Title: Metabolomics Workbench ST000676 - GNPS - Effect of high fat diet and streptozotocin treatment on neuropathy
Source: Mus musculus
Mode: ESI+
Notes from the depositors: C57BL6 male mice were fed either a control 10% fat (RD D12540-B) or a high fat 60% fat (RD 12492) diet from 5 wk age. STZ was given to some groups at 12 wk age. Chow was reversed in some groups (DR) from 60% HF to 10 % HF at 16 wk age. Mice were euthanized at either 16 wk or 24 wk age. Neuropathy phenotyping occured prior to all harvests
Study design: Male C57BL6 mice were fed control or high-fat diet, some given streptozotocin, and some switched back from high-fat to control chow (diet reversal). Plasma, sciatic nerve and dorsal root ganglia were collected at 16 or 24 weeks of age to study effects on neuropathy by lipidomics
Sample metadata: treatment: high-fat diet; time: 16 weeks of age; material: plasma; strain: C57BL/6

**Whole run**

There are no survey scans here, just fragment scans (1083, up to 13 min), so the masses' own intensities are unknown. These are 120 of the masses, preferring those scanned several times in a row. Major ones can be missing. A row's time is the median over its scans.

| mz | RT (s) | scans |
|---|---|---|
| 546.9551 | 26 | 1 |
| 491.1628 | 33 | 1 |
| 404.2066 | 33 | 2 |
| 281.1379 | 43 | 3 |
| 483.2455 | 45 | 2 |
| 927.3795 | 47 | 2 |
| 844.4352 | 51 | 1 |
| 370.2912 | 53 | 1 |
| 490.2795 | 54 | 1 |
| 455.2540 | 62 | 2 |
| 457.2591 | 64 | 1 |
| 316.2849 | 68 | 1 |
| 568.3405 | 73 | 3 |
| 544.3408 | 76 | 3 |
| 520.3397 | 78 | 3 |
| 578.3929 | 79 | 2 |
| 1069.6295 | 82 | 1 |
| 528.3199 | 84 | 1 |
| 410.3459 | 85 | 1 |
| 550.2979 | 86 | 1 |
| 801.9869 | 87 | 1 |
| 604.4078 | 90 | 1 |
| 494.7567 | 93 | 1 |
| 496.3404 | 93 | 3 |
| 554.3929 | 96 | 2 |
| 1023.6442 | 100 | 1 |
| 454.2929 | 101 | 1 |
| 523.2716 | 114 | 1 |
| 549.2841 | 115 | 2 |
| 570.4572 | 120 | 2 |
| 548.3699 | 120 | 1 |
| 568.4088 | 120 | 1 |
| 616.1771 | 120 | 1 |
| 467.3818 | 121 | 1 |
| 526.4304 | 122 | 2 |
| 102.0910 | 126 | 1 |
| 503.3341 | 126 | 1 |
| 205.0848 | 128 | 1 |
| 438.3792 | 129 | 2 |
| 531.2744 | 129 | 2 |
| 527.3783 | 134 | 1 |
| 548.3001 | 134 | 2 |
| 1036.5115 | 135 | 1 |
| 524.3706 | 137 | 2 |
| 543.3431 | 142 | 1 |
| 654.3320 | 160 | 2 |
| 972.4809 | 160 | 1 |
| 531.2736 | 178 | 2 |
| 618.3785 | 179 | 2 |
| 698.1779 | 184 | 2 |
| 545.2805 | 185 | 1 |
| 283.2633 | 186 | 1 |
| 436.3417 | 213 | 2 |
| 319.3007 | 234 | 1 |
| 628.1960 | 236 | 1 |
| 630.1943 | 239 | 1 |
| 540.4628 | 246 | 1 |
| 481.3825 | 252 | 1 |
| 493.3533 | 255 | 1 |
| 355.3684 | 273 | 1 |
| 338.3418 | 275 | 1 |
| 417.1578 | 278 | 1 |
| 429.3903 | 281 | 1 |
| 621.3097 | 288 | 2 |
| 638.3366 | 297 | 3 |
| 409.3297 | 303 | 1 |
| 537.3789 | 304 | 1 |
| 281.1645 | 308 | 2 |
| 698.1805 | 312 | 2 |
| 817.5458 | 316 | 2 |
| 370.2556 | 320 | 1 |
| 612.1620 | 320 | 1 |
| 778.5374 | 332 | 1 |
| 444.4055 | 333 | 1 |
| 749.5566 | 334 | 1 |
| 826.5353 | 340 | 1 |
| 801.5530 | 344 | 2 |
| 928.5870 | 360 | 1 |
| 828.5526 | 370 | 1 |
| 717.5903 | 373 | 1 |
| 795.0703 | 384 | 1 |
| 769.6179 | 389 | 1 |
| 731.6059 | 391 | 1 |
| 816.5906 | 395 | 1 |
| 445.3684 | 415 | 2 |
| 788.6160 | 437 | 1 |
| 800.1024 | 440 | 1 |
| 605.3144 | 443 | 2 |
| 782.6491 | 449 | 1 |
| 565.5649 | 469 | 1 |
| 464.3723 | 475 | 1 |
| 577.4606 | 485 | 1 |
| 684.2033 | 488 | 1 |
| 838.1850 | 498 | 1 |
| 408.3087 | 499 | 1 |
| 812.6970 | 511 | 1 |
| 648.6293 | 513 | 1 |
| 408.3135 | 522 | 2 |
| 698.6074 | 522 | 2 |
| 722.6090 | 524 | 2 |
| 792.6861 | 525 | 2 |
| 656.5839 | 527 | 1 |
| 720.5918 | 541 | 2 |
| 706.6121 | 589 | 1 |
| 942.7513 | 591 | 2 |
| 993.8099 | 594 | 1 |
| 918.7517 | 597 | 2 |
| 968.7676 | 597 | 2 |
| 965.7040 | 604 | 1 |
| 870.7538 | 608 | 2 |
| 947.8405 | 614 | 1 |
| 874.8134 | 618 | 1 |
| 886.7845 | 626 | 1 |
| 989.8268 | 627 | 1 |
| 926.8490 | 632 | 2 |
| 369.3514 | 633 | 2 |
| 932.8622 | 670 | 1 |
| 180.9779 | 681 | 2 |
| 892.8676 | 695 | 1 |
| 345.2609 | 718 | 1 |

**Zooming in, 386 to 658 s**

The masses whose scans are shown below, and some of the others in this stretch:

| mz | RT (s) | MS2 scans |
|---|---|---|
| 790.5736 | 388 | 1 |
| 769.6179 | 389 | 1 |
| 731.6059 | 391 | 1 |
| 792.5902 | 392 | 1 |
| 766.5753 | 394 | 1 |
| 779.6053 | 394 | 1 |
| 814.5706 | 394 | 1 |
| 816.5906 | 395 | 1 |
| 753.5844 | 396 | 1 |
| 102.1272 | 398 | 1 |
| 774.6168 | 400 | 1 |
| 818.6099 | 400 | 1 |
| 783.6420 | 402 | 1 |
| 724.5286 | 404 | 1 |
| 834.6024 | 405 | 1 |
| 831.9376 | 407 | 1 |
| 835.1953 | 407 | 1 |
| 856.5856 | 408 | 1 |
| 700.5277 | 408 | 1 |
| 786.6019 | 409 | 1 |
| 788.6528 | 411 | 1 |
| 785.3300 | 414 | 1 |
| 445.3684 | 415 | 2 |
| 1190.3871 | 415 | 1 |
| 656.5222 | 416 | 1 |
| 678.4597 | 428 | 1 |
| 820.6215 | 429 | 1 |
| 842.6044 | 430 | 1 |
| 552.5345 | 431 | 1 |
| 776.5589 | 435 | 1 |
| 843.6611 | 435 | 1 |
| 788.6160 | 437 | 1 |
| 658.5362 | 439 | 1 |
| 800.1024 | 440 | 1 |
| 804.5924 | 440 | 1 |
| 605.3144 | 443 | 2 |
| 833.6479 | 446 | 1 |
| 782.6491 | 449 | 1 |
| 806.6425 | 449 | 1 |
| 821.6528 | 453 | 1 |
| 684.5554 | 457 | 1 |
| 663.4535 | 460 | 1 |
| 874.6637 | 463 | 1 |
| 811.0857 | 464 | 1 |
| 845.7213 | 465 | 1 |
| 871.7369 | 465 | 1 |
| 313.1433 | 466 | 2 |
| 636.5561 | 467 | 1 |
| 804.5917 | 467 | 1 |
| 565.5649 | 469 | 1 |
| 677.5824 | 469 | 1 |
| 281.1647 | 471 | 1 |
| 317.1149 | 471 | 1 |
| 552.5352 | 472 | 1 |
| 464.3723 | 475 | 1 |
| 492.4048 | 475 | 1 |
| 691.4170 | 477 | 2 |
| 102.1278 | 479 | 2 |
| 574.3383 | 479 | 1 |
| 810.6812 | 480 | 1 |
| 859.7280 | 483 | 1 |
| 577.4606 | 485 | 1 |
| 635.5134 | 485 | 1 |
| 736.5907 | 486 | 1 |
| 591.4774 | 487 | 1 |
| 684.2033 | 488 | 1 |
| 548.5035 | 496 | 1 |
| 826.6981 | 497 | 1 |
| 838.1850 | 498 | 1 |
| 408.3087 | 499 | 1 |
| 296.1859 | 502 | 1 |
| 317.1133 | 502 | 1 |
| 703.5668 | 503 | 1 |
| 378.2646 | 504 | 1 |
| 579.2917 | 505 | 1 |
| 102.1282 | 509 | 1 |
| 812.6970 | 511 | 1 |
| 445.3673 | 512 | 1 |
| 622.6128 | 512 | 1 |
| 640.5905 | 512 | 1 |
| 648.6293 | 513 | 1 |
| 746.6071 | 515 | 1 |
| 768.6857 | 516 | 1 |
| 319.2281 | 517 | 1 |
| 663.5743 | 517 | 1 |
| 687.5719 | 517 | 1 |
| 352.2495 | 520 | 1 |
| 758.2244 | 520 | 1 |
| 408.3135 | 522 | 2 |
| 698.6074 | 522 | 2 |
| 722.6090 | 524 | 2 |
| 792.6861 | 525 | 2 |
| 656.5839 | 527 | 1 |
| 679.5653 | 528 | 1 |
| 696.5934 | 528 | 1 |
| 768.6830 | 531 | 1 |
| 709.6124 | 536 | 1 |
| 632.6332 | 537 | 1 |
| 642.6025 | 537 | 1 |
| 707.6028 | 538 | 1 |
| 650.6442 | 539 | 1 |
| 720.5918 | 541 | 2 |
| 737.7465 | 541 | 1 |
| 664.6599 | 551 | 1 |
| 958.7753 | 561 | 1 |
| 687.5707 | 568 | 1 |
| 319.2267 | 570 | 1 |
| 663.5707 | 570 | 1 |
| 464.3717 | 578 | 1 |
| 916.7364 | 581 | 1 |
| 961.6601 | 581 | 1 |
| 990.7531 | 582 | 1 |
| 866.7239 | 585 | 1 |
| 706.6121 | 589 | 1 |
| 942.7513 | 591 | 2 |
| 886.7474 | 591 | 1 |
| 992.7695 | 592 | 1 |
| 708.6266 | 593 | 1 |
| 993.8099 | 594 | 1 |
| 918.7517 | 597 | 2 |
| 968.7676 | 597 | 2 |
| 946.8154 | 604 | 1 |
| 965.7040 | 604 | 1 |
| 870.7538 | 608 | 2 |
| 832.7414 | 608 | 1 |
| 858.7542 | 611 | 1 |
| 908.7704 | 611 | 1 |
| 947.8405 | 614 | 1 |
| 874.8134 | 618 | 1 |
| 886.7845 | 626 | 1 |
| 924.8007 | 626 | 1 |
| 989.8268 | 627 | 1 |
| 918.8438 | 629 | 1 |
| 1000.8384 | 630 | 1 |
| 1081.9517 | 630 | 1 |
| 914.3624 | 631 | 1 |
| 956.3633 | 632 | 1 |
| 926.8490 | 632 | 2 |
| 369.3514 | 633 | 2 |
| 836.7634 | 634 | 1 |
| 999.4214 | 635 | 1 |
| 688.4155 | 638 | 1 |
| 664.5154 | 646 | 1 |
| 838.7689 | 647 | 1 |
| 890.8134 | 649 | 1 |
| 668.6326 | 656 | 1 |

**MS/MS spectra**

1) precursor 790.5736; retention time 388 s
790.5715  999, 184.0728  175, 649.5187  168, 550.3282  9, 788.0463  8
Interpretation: Likely the lipid PC O-38:7 (C46H80NO7P, [M+H]+). (p = 0.86).
Fragment ions: 790.5715 = precursor; 550.3282 = C30H49NO6P+; 184.0728 = C5H15NO4P+

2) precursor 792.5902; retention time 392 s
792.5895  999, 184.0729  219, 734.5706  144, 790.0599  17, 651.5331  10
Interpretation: Lipid: PC O-38:6 (C46H82NO7P, [M+H]+). Only the total of carbons and double bonds is known.
Fragment ions: 792.5895 = precursor; 184.0729 = C5H15NO4P+

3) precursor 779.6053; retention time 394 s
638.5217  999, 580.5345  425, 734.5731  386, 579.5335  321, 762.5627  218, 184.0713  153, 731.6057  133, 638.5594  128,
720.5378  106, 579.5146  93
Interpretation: Tentatively the lipid SM 38:2;O2 (C43H85N2O6P, [M+Na]+). Another ion of the same compound would help confirm this. (p = 0.70).
Fragment ions: 638.5217 = C36H74NNaO4P+ (C7H11NO2 lost); 579.5146 = C40H67O2+

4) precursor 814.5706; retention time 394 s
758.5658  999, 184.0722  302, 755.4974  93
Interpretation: Appears at about the same time as scan 2, and together they fit one molecule, C46H82NO7P, as [M+H]+ there and [M+Na]+ here. So this ion is probably C46H82NNaO7P+.

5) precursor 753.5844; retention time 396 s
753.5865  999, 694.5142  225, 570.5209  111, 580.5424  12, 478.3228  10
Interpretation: Ion C41H83N2NaO6P+, likely [M+Na]+ of C41H83N2O6P; structure open. (p = 0.86). Class: Sphingolipids.
Fragment ions: 753.5865 = precursor; 694.5142 = C38H74NNaO6P+ (C3H9N lost)

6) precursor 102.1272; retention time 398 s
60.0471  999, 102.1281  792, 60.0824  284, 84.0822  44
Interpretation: Best ion formula, uncertain: C6H16N+.

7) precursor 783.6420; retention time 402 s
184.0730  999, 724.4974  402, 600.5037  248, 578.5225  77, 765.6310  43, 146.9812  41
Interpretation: Ion C45H88N2O6P+, likely [M+H]+ of C45H87N2O6P; structure open. (p = 0.98). Class: Sphingolipids.
Fragment ions: 578.5225 = C33H73NO4P+; 184.0730 = C5H15NO4P+

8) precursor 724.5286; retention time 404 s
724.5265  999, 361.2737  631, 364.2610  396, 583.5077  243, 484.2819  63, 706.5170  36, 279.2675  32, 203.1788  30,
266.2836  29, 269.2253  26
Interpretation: Tentatively the lipid PE O-36:5 (C41H74NO7P, [M+H]+). (p = 0.59).
Fragment ions: 724.5265 = precursor; 706.5170 = C41H73NO6P+ (H2O lost); 583.5077 = C39H67O3+ (C2H8NO4P lost); 484.2819 = C25H43NO6P+; 361.2737 = C23H37O3+; 279.2675 = C19H35O+; 269.2253 = C20H29+; 266.2836 = C18H36N+; 203.1788 = C15H23+

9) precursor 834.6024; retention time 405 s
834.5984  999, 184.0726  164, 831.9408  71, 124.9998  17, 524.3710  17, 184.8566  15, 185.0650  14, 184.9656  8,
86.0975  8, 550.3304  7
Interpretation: phosphatidylcholine; PC 40:6; C48H84NO8P; [M+H]+. Only the total of carbons and double bonds is known.
Fragment ions: 834.5984 = precursor; 550.3304 = C30H49NO6P+; 184.0726 = C5H15NO4P+; 124.9998 = C2H6O4P+

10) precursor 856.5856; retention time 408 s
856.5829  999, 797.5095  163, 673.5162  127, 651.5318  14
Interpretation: Elutes with scan 9, and the two masses fit one molecule, C48H84NO8P, as [M+H]+ there and [M+Na]+ here. So this ion is probably C48H84NNaO8P+.
Fragment ions: 856.5829 = precursor; 797.5095 = C45H75NaO8P+ (C3H9N lost)

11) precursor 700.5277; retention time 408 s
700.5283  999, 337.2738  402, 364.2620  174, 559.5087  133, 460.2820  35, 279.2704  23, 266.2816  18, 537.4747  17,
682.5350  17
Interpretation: Tentatively the lipid PE O-34:3 (C39H74NO7P, [M+H]+). (p = 0.57).
Fragment ions: 700.5283 = precursor; 559.5087 = C37H67O3+ (C2H8NO4P lost); 460.2820 = C23H43NO6P+; 337.2738 = C21H37O3+

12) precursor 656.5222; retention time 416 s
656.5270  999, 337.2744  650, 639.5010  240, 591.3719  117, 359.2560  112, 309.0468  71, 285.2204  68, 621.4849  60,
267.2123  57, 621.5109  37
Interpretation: Level 3: DG 18:2_20:5 | C41H66O5 | [M+NH4]+. Chain lengths come from the fragments; sn-positions and double-bond positions are open.
Fragment ions: 656.5270 = precursor; 621.4849 = C41H65O4+ (H2O + NH3 lost); 359.2560 = C23H35O3+; 337.2744 = C21H37O3+; 285.2204 = C20H29O+

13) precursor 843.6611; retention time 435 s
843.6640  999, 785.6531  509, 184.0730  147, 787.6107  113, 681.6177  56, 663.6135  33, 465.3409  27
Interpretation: Best ion formula, uncertain: C48H93NO8P+. The selected precursor is its M+1 isotope peak.

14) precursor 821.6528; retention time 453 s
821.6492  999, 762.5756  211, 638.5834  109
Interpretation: Ion C46H91N2NaO6P+, likely [M+Na]+ of C46H91N2O6P; structure open. (p = 0.98).
Fragment ions: 821.6492 = precursor; 762.5756 = C43H82NNaO6P+ (C3H9N lost)

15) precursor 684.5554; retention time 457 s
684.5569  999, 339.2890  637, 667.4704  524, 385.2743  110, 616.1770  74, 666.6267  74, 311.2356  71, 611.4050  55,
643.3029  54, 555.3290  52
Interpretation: Ion C43H74NO5+, likely [M+NH4]+ of C43H70O5; structure open. (p = 0.94).
Fragment ions: 684.5569 = precursor; 385.2743 = C25H37O3+; 339.2890 = C21H39O3+; 311.2356 = C22H31O+

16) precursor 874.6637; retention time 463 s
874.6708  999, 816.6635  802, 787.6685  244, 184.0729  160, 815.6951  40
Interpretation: Ion C52H93NO7P+, likely [M+H]+ of C52H92NO7P; structure open. (p = 0.75).
Fragment ions: 874.6708 = precursor; 816.6635 = C50H91NO5P+ (C2H2O2 lost); 787.6685 = C50H92O4P+ (C2HNO3 lost); 184.0729 = C5H15NO4P+

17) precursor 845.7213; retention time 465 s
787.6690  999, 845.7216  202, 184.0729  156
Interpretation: Best ion formula, uncertain: C48H97N2O9+. This scan alone may not settle the call.

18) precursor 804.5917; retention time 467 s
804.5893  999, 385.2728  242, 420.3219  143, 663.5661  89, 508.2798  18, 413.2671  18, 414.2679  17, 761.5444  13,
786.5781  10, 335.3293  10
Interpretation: Likely the lipid PE O-42:7 (C47H82NO7P, [M+H]+). (p = 0.74).
Fragment ions: 804.5893 = precursor; 786.5781 = C47H81NO6P+ (H2O lost); 761.5444 = C45H78O7P+ (C2H5N lost); 508.2798 = C27H43NO6P+; 420.3219 = C22H47NO4P+; 385.2728 = C25H37O3+; 335.3293 = C23H43O+

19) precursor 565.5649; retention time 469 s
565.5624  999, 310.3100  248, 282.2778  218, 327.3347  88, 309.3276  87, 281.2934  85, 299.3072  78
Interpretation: Likely N-[2-(hexadecanoylamino)ethyl]octadecanamide, CCCCCCCCCCCCCCCCCC(=O)NCCNC(=O)CCCCCCCCCCCCCCC or a close isomer (C36H72N2O2, [M+H]+). (p = 0.73). Class: Fatty Acyls.
Fragment ions: 565.5624 = precursor; 327.3347 = C20H43N2O+; 310.3100 = C20H40NO+; 282.2778 = C18H36NO+; 281.2934 = C18H37N2+

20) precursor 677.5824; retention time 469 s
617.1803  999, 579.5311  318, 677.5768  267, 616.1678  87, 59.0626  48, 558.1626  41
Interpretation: Composition C41H77N2O5+; not identified further. Another ion of the same compound would help confirm this. Some main peaks are unassigned, so the spectrum may be mixed.

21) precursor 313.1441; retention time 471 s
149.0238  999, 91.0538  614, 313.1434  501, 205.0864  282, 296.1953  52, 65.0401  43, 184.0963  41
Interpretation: Likely Benzyl butyl phthalate, CCCCOC(=O)c1ccccc1C(=O)OCc1ccccc1 or a close isomer (C19H20O4, [M+H]+). (p = 0.72). Class: Benzene and substituted derivatives.
Fragment ions: 313.1434 = precursor; 205.0864 = C12H13O3+ (C7H8O lost); 149.0238 = C8H5O3+ (C11H16O lost); 91.0538 = C7H7+

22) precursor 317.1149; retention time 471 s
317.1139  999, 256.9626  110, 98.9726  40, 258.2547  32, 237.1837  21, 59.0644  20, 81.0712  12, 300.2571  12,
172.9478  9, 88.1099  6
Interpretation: Best ion formula, uncertain: C16H22KO4+. Another ion of the same compound would help confirm this.

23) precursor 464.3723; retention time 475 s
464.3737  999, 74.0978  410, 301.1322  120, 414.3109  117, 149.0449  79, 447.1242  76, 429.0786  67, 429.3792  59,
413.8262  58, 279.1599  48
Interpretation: Best ion formula, uncertain: C28H50NO4+. This scan alone may not settle the call.

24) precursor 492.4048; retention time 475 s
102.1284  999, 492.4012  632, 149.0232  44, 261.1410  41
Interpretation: Best ion formula, uncertain: C30H54NO4+. (p = 0.81).
Fragment ions: 492.4012 = precursor; 149.0232 = C8H5O3+

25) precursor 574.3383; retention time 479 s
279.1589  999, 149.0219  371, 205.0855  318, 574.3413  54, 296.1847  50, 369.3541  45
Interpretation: Best ion formula, uncertain: C32H48NO8+. Another ion of the same compound would help confirm this. (p = 0.68).
Fragment ions: 574.3413 = precursor; 296.1847 = C16H26NO4+; 279.1589 = C16H23O4+; 205.0855 = C12H13O3+

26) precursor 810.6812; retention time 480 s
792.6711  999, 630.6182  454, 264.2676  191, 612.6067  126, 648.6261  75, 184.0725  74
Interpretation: Tentatively the lipid HexCer 42:2;O2 (C48H91NO8, [M+H]+). (p = 0.55).
Fragment ions: 792.6711 = C48H90NO7+ (H2O lost); 648.6261 = C42H82NO3+ (C6H10O5 lost); 630.6182 = C42H80NO2+ (C6H12O6 lost); 612.6067 = C42H78NO+ (C6H14O7 lost); 264.2676 = C18H34N+

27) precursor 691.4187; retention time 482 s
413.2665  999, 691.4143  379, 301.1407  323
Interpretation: Best ion formula, uncertain: C40H60NaO8+. (p = 0.55).
Fragment ions: 691.4143 = precursor; 301.1407 = C16H22NaO4+

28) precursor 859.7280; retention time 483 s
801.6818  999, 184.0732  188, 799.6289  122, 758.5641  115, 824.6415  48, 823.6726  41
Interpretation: Best ion formula, uncertain: C49H100N2O7P+. This scan alone may not settle the call. (p = 0.72).
Fragment ions: 801.6818 = C46H94N2O6P+ (C3H6O lost); 184.0732 = C5H15NO4P+

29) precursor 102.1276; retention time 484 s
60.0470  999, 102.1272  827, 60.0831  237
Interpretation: Best ion formula, uncertain: C6H16N+. Some main peaks are unassigned, so the spectrum may be mixed.

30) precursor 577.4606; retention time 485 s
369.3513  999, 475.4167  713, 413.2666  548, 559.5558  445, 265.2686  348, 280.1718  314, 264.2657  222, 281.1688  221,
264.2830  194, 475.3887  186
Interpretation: Best ion formula, uncertain: C39H61O3+. This scan alone may not settle the call.

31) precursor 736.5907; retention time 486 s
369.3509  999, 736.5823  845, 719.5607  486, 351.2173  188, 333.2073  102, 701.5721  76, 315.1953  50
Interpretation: Ion C47H78NO5+, likely [M+NH4]+ of C47H74O5; structure open. (p = 0.93). Class: Steroids and steroid derivatives.
Fragment ions: 736.5823 = precursor; 719.5607 = C47H75O5+ (NH3 lost); 369.3509 = C27H45+; 351.2173 = C20H31O5+; 333.2073 = C23H27NO+•; 315.1953 = C20H27O3+

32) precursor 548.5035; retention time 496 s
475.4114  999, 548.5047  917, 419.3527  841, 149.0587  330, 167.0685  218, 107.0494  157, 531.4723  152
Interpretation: Likely Irganox 1076, CCCCCCCCCCCCCCCCCCOC(=O)CCc1cc(C(C)(C)C)c(O)c(C(C)(C)C)c1 or a close isomer (C35H62O3, [M+NH4]+). (p = 0.77). Class: Fatty Acyls.
Fragment ions: 548.5047 = precursor; 475.4114 = C31H55O3+ (C4H11N lost); 419.3527 = C27H47O3+ (C8H19N lost); 149.0587 = C9H9O2+; 107.0494 = C7H7O+

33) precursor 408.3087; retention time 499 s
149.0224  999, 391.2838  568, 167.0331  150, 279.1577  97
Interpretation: Ion C24H42NO4+, likely [M+NH4]+ of C24H38O4; structure open. (p = 0.87). Class: Benzene and substituted derivatives.
Fragment ions: 391.2838 = C24H39O4+ (NH3 lost); 279.1577 = C16H23O4+ (C8H19N lost); 167.0331 = C8H7O4+; 149.0224 = C8H5O3+

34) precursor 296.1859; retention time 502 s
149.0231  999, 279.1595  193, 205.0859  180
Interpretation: Likely Dibutyl phthalate, CCCCOC(=O)c1ccccc1C(=O)OCCCC or a close isomer (C16H22O4, [M+NH4]+). (p = 0.90). Class: Benzene and substituted derivatives.
Chance of each structure for C16H22O4 [M+NH4]+: 0.45 Dibutyl phthalate, CCCCOC(=O)c1ccccc1C(=O)OCCCC; 0.03 Diisobutyl phthalate, CC(C)COC(=O)c1ccccc1C(=O)OCC(C)C; 0.52 not listed
Fragment ions: 279.1595 = C16H23O4+ (NH3 lost); 149.0231 = C8H5O3+

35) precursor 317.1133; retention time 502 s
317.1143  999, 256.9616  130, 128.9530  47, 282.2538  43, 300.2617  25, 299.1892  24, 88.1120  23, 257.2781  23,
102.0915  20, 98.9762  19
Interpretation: Small ions: 102.0915 C5H12NO+, 88.1120 C5H14N+. No formula scored well. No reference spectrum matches.

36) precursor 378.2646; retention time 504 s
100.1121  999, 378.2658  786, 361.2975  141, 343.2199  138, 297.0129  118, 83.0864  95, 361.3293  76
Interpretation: Small ions: 100.1121 C6H14N+. Candidate ion formulas, none certain: C22H36NO4+, score 0.30. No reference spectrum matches.

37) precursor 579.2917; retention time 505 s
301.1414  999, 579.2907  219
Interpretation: Best ion formula, uncertain: C32H44NaO8+. This scan alone may not settle the call. (p = 0.86)

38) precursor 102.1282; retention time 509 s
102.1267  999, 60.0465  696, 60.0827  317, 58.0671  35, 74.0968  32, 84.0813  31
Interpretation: Best ion formula, uncertain: C6H16N+.

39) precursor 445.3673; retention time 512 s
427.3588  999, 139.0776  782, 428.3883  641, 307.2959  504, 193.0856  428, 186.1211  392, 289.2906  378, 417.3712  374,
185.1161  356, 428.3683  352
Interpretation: Losses from the precursor: CO to 417.3712. No formula scored well. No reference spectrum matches.

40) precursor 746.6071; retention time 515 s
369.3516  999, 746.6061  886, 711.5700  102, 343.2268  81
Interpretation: Likely the lipid CE 22:6;O2 (C49H76O4, [M+NH4]+). (p = 0.82).
Fragment ions: 746.6061 = precursor; 711.5700 = C49H75O3+ (H2O + NH3 lost); 369.3516 = C27H45+; 343.2268 = C22H31O3+

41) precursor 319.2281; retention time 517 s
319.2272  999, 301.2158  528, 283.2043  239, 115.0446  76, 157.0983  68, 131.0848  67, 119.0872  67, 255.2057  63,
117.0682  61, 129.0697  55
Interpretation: Composition C20H31O3+; not identified further. This scan alone may not settle the call. (p = 0.97).
Fragment ions: 319.2272 = precursor; 301.2158 = C20H29O2+ (H2O lost); 283.2043 = C20H27O+ (2 H2O lost); 131.0848 = C10H11+ (C10H20O3 lost); 129.0697 = C10H9+ (C10H22O3 lost)

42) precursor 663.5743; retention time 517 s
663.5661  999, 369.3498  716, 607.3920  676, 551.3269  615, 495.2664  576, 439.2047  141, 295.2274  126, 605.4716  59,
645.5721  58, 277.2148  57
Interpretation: Ion C45H75O3+, likely [M+H]+ of C45H74O3; structure open.

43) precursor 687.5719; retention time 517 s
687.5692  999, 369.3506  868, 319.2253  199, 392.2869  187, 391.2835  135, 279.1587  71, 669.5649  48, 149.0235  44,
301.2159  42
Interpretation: Ion C47H75O3+, likely [M+H]+ of C47H74O3; structure open. (p = 0.83). Class: Steroids and steroid derivatives. This scan alone may not settle the call.
Fragment ions: 687.5692 = precursor; 369.3506 = C27H45+; 319.2253 = C20H31O3+; 301.2159 = C20H29O2+; 149.0235 = C8H5O3+

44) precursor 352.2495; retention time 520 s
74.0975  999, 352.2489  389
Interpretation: Best ion formula, uncertain: C20H34NO4+. This scan alone may not settle the call.

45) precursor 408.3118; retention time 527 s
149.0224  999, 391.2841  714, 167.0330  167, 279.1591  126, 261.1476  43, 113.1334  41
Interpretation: Ion C24H42NO4+, likely [M+NH4]+ of C24H38O4; structure open. (p = 0.87). Class: Benzene and substituted derivatives.
Fragment ions: 391.2841 = C24H39O4+ (NH3 lost); 279.1591 = C16H23O4+ (C8H19N lost); 167.0330 = C8H7O4+; 149.0224 = C8H5O3+

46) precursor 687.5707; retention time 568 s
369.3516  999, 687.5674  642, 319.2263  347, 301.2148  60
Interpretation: Composition C47H75O3+; not identified further. Another ion of the same compound would help confirm this. (p = 0.93).
Fragment ions: 687.5674 = precursor; 369.3516 = C27H45+; 319.2263 = C20H31O3+; 301.2148 = C20H29O2+

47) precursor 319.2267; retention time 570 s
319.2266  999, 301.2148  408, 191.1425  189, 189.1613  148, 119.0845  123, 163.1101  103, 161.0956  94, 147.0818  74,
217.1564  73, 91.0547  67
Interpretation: Composition C20H31O3+; not identified further. (p = 1.00).
Fragment ions: 319.2266 = precursor; 301.2148 = C20H29O2+ (H2O lost); 191.1425 = C13H19O+ (C7H12O2 lost); 161.0956 = C11H13O+ (C9H18O2 lost); 119.0845 = C9H11+; 91.0547 = C7H7+

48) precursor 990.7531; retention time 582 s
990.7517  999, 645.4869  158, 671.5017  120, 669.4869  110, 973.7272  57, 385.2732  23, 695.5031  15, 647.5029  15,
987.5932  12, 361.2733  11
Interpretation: Ion C65H100NO6+, likely [M+NH4]+ of C65H96O6; structure open. (p = 1.00). Class: Glycerolipids.
Fragment ions: 990.7517 = precursor; 973.7272 = C65H97O6+ (NH3 lost); 695.5031 = C47H67O4+; 671.5017 = C45H67O4+; 669.4869 = C45H65O4+; 647.5029 = C43H67O4+; 645.4869 = C43H65O4+; 385.2732 = C25H37O3+; 361.2733 = C23H37O3+

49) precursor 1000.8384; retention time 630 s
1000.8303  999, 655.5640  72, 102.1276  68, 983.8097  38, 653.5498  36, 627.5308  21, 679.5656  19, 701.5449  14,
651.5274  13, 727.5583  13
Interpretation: Composition C65H110NO6+; not identified further. (p = 0.99). Class: Glycerolipids.
Fragment ions: 1000.8303 = precursor; 983.8097 = C65H107O6+ (NH3 lost); 701.5449 = C47H73O4+; 679.5656 = C45H75O4+; 655.5640 = C43H75O4+; 653.5498 = C43H73O4+; 627.5308 = C41H71O4+

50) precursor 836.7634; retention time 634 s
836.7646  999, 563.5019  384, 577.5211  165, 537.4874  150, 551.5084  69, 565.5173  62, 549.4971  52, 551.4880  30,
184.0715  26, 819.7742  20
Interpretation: Ion C52H102NO6+, likely [M+NH4]+ of C52H98O6; structure open. (p = 0.97).
Fragment ions: 836.7646 = precursor; 577.5211 = C37H69O4+; 565.5173 = C36H69O4+; 563.5019 = C36H67O4+; 537.4874 = C34H65O4+

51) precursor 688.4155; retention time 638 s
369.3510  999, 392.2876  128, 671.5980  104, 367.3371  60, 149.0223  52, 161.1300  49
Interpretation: Candidate ion formulas, none certain: C33H64NNaO10P+, score 0.70. Top candidate: [M+Na]+ of C33H64NO10P. If C33H64NNaO10P+: fragments: 369.3510 C27H45+, 367.3371 C27H43+, 149.0223 C8H5O3+. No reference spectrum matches.

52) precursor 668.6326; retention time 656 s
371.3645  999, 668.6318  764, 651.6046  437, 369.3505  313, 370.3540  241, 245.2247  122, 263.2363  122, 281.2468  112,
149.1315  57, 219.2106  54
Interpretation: Ion C45H82NO2+, likely [M+NH4]+ of C45H78O2; structure open. (p = 0.95). Class: Steroids and steroid derivatives.
Chance of each structure for C45H78O2 [M+NH4]+: 0.43 CCCCCC=CCC=CCCCCCCCC(=O)OC1CCC2(C)C(CCC3C2CCC2(C)C(C(C)CCCC(C)C)CCC32)C1; 0.11 CCCCCC=CCC=CCCCCCCCC(=O)OCC(C)CCCC(C)C1CCC2C3CCC4CCCCC4(C)C3CCC12C; 0.03 CCCCCC=CCC=CCCCCCCCC(=O)OC1CCCC2CCC3C4CCC(C(C)CCCC(C)C)C4(C)CCC3C21C; 0.03 CCC=CCCC=CCCCCCCCCCC(=O)OC1CCC2C(CCC3C2CCC2C(C(C)CCC(CC)C(C)C)CCC23)C1; 0.40 not listed
Fragment ions: 668.6318 = precursor; 651.6046 = C45H79O2+ (NH3 lost); 371.3645 = C27H47+; 369.3505 = C27H45+; 281.2468 = C18H33O2+; 263.2363 = C18H31O+; 245.2247 = C18H29+; 219.2106 = C16H27+; 149.1315 = C11H17+

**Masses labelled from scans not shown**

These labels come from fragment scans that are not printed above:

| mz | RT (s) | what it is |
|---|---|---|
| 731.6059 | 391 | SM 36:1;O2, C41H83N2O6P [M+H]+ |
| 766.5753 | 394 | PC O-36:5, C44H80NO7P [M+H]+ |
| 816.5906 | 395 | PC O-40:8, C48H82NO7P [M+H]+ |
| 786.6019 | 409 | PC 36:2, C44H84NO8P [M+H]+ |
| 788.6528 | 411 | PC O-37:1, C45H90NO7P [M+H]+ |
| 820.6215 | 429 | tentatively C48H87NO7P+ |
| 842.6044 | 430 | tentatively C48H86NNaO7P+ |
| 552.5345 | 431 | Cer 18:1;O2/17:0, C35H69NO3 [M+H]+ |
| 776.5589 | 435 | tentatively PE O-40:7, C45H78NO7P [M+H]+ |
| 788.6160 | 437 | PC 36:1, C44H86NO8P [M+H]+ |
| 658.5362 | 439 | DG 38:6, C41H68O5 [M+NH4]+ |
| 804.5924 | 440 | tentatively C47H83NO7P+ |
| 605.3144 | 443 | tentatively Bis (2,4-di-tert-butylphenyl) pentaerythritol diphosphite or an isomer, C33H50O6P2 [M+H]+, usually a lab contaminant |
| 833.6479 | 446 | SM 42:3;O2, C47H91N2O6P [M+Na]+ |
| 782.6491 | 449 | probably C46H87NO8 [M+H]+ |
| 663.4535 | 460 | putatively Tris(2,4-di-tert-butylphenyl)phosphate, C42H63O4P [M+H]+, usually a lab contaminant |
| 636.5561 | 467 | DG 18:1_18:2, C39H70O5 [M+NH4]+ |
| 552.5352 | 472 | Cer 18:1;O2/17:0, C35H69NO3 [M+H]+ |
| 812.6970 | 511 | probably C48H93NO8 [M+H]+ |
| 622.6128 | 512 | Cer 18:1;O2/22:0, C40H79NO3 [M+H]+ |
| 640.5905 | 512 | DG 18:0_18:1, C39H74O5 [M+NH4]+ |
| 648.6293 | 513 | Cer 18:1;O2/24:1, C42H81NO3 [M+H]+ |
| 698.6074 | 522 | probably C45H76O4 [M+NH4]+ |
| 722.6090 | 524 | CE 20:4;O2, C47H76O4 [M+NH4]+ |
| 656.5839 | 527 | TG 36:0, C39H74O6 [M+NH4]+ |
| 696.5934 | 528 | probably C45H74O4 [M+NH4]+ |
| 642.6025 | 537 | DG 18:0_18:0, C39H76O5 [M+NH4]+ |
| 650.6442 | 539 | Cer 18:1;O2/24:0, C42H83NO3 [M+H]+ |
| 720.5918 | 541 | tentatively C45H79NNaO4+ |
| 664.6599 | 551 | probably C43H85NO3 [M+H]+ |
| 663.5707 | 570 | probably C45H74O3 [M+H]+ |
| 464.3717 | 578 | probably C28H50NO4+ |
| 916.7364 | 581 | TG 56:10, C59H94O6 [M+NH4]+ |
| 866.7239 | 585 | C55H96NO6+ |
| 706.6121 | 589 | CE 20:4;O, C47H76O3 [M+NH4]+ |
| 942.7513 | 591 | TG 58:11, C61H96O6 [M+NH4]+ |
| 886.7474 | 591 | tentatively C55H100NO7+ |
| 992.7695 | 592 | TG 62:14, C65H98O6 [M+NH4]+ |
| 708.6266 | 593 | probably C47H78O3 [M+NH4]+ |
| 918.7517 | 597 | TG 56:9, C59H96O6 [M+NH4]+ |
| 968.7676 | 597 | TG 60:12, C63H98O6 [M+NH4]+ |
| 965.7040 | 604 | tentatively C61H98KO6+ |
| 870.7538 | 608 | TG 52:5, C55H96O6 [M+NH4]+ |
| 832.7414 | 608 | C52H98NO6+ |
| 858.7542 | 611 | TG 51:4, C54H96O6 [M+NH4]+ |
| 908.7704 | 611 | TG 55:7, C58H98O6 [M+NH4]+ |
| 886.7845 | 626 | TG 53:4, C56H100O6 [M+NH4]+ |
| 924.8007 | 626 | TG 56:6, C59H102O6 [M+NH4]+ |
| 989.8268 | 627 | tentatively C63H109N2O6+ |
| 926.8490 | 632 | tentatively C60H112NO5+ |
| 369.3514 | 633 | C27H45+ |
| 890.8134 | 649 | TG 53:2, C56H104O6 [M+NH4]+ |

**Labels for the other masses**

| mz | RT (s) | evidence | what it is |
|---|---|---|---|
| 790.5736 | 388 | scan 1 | likely PC O-38:7, C46H80NO7P [M+H]+ |
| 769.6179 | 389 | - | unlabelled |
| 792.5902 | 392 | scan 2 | PC O-38:6, C46H82NO7P [M+H]+ |
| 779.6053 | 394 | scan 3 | tentatively SM 38:2;O2, C43H85N2O6P [M+Na]+ |
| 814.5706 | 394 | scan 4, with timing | probably [M+Na]+ of the molecule that gives 792.5902 (PC O-38:6) |
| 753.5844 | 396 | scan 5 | probably C41H83N2O6P [M+Na]+ |
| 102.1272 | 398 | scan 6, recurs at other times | tentatively C6H16N+ (perhaps background, or a peak's tail) |
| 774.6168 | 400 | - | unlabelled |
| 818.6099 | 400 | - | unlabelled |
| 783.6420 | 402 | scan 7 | probably C45H87N2O6P [M+H]+ |
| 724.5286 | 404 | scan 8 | tentatively PE O-36:5, C41H74NO7P [M+H]+ |
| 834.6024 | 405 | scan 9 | PC 40:6, C48H84NO8P [M+H]+ |
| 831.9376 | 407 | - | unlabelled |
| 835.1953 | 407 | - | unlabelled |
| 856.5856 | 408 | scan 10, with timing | probably [M+Na]+ of the molecule that gives 834.6024 (PC 40:6) |
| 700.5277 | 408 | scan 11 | tentatively PE O-34:3, C39H74NO7P [M+H]+ |
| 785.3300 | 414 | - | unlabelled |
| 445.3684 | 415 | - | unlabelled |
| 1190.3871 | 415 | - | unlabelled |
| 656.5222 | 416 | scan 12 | DG 18:2_20:5, C41H66O5 [M+NH4]+ |
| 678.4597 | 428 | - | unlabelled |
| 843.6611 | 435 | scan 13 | perhaps an isotope peak of C48H93NO8P+ |
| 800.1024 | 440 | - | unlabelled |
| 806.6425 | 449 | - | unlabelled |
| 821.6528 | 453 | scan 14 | probably C46H91N2O6P [M+Na]+ |
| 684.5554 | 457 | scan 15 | probably C43H70O5 [M+NH4]+ |
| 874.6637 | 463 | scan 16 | probably C52H92NO7P [M+H]+ |
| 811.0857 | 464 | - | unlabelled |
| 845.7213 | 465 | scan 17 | tentatively C48H97N2O9+ |
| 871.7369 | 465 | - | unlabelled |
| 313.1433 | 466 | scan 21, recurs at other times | likely Benzyl butyl phthalate or an isomer, C19H20O4 [M+H]+, usually a lab contaminant (perhaps background, or a peak's tail) |
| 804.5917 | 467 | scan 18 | likely PE O-42:7, C47H82NO7P [M+H]+ |
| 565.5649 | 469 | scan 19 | likely N-[2-(hexadecanoylamino)ethyl]octadecanamide or an isomer, C36H72N2O2 [M+H]+, usually a lab contaminant |
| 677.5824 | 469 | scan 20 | probably C41H77N2O5+ (the spectrum may be mixed) |
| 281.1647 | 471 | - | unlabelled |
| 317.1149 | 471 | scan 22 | tentatively C16H22KO4+ |
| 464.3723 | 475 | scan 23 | tentatively C28H50NO4+ |
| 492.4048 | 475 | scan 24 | tentatively C30H54NO4+ |
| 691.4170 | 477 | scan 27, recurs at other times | tentatively C40H60NaO8+ (perhaps background, or a peak's tail) |
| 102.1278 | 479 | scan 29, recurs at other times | tentatively C6H16N+ (the spectrum may be mixed) (perhaps background, or a peak's tail) |
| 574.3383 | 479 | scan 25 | tentatively C32H48NO8+ |
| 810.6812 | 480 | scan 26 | tentatively HexCer 42:2;O2, C48H91NO8 [M+H]+ |
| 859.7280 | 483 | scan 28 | tentatively C49H100N2O7P+ |
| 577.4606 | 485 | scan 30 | tentatively C39H61O3+ |
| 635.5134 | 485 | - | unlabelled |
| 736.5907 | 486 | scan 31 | probably C47H74O5 [M+NH4]+ |
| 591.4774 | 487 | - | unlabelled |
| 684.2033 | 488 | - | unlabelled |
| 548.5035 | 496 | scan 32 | likely Irganox 1076 or an isomer, C35H62O3 [M+NH4]+, usually a lab contaminant |
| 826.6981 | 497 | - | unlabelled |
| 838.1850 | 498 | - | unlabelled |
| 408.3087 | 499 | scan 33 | probably C24H38O4 [M+NH4]+ |
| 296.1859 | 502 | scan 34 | likely Dibutyl phthalate or an isomer, C16H22O4 [M+NH4]+, usually a lab contaminant |
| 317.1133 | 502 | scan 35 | unlabelled |
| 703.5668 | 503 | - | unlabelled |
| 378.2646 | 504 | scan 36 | unlabelled |
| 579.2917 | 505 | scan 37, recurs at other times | tentatively C32H44NaO8+ (perhaps background, or a peak's tail) |
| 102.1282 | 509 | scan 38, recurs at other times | tentatively C6H16N+ (perhaps background, or a peak's tail) |
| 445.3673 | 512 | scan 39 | unlabelled |
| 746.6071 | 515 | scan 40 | likely CE 22:6;O2, C49H76O4 [M+NH4]+ |
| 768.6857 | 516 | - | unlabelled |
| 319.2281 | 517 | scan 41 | probably C20H31O3+ |
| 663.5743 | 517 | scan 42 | probably C45H74O3 [M+H]+ |
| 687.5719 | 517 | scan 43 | probably C47H74O3 [M+H]+ |
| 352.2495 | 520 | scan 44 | tentatively C20H34NO4+ |
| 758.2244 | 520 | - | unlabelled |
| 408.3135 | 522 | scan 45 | probably C24H38O4 [M+NH4]+ |
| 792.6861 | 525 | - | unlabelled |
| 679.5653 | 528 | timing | probably [M+H]+ of the molecule that gives 696.5934 (C45H74O4) |
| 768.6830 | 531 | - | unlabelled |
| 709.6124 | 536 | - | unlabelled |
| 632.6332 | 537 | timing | probably [M+H-H2O]+ of the molecule that gives 650.6442 (Cer 18:1;O2/24:0) |
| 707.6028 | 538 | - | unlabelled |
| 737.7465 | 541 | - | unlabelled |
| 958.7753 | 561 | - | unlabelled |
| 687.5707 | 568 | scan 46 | probably C47H75O3+ |
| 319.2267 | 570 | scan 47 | C20H31O3+ |
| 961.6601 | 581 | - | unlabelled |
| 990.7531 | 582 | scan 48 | probably C65H96O6 [M+NH4]+ |
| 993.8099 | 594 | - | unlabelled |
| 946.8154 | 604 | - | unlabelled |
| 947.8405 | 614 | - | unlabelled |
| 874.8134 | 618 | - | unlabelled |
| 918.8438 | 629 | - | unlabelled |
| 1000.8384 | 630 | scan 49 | C65H110NO6+ |
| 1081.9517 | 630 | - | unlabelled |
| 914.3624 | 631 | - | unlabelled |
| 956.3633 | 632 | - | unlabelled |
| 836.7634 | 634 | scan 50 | probably C52H98O6 [M+NH4]+ |
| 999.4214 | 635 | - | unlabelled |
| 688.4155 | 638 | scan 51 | unlabelled |
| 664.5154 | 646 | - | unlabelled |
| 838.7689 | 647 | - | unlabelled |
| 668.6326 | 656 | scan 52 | probably C45H78O2 [M+NH4]+ |

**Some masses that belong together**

- At 392 s, 2 masses probably come from one molecule, PC O-38:6 (C46H82NO7P): 792.5902 [M+H]+ and 814.5706 [M+Na]+.
- At 405 s, 2 masses probably come from one molecule, PC 40:6 (C48H84NO8P): 834.6024 [M+H]+ and 856.5856 [M+Na]+.
- At 528 s, 2 masses probably come from one molecule, C45H74O4: 696.5934 [M+NH4]+ and 679.5653 [M+H]+.
- At 539 s, 2 masses probably come from one molecule, Cer 18:1;O2/24:0 (C42H83NO3): 650.6442 [M+H]+ and 632.6332 [M+H-H2O]+.